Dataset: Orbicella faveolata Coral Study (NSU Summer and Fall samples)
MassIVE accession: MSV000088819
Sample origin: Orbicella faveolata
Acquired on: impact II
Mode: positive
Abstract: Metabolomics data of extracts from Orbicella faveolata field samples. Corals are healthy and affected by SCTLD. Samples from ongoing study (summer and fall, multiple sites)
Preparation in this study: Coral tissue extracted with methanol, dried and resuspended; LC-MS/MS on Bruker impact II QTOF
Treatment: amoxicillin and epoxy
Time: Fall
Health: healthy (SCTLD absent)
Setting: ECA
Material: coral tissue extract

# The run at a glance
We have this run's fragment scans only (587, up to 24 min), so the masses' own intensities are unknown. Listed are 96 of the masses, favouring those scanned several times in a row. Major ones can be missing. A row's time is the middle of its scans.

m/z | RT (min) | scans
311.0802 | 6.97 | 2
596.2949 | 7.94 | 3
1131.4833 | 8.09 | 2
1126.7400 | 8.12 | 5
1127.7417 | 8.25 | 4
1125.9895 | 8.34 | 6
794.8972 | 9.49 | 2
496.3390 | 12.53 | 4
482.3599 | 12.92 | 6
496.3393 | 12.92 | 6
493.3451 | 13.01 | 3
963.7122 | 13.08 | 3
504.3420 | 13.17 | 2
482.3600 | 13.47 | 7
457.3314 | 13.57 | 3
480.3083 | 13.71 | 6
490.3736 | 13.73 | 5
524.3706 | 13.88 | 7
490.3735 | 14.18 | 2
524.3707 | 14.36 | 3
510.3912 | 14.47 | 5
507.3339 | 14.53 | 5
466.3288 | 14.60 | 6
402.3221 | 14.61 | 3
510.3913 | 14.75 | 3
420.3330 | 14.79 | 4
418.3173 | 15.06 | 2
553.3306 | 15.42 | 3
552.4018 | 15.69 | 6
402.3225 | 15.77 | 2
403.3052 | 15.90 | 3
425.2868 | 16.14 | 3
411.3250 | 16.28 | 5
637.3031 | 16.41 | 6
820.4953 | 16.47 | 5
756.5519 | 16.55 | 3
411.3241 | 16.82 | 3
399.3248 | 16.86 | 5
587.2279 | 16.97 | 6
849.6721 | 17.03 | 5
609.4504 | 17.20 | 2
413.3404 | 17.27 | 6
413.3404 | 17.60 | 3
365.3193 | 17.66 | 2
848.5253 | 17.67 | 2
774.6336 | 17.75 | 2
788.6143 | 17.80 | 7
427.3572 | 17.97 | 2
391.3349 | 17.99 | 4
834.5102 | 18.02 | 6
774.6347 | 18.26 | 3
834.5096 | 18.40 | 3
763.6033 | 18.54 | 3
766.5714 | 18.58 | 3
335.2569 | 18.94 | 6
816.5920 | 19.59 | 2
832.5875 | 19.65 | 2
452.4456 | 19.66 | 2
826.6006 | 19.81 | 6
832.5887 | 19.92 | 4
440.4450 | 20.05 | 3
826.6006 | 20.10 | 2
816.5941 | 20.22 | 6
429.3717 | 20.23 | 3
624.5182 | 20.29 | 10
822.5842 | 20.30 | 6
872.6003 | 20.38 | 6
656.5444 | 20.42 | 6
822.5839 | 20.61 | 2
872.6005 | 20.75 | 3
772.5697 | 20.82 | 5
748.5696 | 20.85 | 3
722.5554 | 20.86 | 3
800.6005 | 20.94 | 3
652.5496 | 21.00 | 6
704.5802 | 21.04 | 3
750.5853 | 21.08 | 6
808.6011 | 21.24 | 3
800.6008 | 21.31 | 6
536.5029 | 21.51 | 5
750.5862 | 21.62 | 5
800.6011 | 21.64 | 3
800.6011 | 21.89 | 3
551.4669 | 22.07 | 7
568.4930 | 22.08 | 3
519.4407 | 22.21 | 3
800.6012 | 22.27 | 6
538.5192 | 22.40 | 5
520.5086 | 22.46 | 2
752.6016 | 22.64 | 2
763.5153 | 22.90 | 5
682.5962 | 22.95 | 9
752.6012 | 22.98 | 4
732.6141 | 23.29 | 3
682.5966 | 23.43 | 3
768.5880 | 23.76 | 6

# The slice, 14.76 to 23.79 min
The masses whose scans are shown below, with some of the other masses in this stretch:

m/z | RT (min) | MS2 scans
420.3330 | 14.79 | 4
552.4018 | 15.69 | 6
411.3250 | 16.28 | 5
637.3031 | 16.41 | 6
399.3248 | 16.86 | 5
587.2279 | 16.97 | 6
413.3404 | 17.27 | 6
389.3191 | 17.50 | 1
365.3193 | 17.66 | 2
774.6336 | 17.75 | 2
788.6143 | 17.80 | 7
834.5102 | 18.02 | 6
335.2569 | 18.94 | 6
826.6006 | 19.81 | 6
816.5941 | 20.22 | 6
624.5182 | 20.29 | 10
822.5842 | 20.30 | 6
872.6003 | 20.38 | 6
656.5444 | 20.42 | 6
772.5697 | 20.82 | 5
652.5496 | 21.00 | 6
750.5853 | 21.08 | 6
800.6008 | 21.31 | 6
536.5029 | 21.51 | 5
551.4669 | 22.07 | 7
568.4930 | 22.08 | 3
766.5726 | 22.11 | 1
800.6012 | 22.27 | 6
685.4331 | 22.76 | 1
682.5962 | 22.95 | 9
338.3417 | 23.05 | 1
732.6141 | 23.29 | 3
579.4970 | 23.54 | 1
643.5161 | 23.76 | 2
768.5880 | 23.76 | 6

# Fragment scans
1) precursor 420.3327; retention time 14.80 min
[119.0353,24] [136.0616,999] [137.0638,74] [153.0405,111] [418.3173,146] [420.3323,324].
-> Tentative composition C23H42N5O2+. This ion alone may not settle the call. (p = 0.90).
Assigned peaks:
420.3323 precursor
153.0405 C5H5N4O2+
136.0616 C5H6N5+

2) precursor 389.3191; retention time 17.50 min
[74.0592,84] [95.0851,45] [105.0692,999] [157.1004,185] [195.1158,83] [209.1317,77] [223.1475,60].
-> Tentative composition C29H41+. This ion alone may not settle the call. (p = 0.51).
Assigned peaks:
223.1475 C17H19+
209.1317 C16H17+
195.1158 C15H15+
157.1004 C12H13+
105.0692 C8H9+
95.0851 C7H11+

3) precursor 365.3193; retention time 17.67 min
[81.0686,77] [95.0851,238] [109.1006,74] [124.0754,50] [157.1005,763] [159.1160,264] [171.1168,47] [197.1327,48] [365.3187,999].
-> Tentative composition C27H41+. (p = 0.78).
Assigned peaks:
365.3187 precursor
197.1327 C15H17+
171.1168 C13H15+
159.1160 C12H15+
157.1005 C12H13+
109.1006 C8H13+
95.0851 C7H11+

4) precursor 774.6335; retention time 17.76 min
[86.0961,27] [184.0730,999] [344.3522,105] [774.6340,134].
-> Ion C44H89NO7P+, likely [M+H]+ of C44H88NO7P; structure open. (p = 0.90). Class: Glycerophospholipids.
Assigned peaks:
774.6340 precursor
344.3522 C21H46NO2+
184.0730 C5H15NO4P+

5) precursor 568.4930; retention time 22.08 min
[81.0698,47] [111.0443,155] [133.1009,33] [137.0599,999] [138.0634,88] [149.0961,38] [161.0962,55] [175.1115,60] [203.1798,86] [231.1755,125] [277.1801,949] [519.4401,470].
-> Ranked ion formulas (unconfirmed): C34H66NO5+, score 0.86. If C34H66NO5+: assigned product ions: 519.4401 C33H59O4+, 277.1801 C17H25O3+, 203.1798 C15H23+, 175.1115 C12H15O+, 161.0962 C11H13O+, 137.0599 C8H9O2+, 111.0443 C6H7O2+, 81.0698 C6H9+.

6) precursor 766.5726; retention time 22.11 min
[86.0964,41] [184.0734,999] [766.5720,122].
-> Tentative composition C44H81NO7P+. This scan alone may not settle the call. (p = 0.78).
Assigned peaks:
766.5720 precursor
184.0734 C5H15NO4P+
86.0964 C5H12N+

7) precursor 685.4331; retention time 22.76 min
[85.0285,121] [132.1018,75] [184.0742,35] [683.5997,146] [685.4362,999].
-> Composition C42H63NaO4P+; not identified further. This ion alone may not settle the call.

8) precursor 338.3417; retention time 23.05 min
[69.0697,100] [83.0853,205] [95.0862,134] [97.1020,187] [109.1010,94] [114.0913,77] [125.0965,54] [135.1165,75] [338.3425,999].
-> Ion C22H44NO+, likely [M+H]+ of C22H43NO; structure open. (p = 0.99).
Assigned peaks:
338.3425 precursor
135.1165 C10H15+
125.0965 C8H13O+
114.0913 C6H12NO+
109.1010 C8H13+
97.1020 C7H13+
95.0862 C7H11+
83.0853 C6H11+
69.0697 C5H9+

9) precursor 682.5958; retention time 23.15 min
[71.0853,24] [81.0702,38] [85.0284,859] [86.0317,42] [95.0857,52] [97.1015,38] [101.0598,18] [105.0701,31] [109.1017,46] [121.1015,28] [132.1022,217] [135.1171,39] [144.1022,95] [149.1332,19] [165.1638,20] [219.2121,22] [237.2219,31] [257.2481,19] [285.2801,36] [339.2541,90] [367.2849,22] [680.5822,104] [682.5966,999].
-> Ranked ion formulas (unconfirmed): C41H80NO6+, score 0.79. If C41H80NO6+: fragment formulas: 339.2541 C20H35O4+, 285.2801 C18H37O2+, 135.1171 C10H15+, 109.1017 C8H13+, 97.1015 C7H13+, 95.0857 C7H11+, 85.0284 C4H5O2+, 81.0702 C6H9+.

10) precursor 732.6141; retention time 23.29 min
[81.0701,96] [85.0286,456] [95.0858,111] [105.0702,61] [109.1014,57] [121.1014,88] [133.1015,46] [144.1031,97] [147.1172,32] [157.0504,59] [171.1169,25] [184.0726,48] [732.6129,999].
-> Low-mass fragments fit 171.1169 C13H15+, 147.1172 C11H15+, 133.1015 C10H13+, 121.1014 C9H13+, 109.1014 C8H13+, 105.0702 C8H9+, 95.0858 C7H11+, 85.0286 C4H5O2+, 81.0701 C6H9+.

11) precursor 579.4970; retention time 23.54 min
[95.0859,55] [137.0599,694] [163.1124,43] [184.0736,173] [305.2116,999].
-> Ranked ion formulas (unconfirmed): C36H67O5+, score 0.81. If C36H67O5+: fragment formulas: 305.2116 C19H29O3+, 163.1124 C11H15O+, 137.0599 C8H9O2+, 95.0859 C7H11+.

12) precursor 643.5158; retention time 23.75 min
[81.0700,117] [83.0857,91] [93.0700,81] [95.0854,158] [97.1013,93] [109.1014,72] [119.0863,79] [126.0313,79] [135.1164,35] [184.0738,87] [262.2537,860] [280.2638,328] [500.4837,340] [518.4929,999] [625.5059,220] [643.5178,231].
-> Ion C36H72N2O5P+, likely [M+H]+ of C36H71N2O5P; structure open. (p = 0.73).
Chance of each structure for C36H71N2O5P [M+H]+:
CCCCCCCCCC=CCCC=CC(O)C(COP(=O)(O)CCN)NC(=O)CCCCCCCCCCCCCCC (0.35)
not listed (0.65)
Assigned peaks:
643.5178 precursor
625.5059 C36H70N2O4P+ (loss of H2O)
518.4929 C34H64NO2+
500.4837 C34H62NO+
280.2638 C18H34NO+
262.2537 C18H32N+
184.0738 C5H15NO4P+
126.0313 C2H9NO3P+
119.0863 C9H11+
109.1014 C8H13+
97.1013 C7H13+
95.0854 C7H11+
93.0700 C7H9+
83.0857 C6H11+
81.0700 C6H9+

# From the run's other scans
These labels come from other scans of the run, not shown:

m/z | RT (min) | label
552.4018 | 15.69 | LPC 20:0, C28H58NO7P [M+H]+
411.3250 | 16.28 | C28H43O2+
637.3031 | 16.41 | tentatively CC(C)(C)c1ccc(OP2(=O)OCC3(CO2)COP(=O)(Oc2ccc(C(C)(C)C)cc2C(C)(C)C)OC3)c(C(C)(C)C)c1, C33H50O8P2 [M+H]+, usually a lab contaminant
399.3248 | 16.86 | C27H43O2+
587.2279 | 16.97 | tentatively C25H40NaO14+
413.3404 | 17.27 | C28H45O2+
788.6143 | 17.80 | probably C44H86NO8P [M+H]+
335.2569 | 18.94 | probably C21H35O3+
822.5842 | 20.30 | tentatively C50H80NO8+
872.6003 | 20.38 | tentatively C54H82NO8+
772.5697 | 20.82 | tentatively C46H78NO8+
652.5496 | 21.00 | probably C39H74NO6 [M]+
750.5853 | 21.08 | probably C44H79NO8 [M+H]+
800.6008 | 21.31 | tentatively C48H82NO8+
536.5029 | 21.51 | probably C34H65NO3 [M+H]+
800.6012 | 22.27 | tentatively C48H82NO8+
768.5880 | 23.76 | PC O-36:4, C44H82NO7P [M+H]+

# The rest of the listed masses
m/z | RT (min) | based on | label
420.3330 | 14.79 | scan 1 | tentatively C23H42N5O2+
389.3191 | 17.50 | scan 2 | tentatively C29H41+
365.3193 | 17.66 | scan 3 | tentatively C27H41+
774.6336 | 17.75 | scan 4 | probably C44H88NO7P [M+H]+
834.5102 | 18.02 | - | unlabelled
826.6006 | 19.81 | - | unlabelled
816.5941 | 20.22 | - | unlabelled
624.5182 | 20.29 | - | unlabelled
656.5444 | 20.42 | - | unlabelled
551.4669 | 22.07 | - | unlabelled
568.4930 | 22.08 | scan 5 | unlabelled
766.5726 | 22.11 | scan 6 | tentatively C44H81NO7P+
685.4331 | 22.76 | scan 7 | probably C42H63NaO4P+
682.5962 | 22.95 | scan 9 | unlabelled
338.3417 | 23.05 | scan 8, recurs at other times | probably C22H43NO [M+H]+ (perhaps background, or a peak's tail)
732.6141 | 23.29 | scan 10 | unlabelled
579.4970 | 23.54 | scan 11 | unlabelled
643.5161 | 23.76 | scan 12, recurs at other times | probably C36H71N2O5P [M+H]+ (perhaps background, or a peak's tail)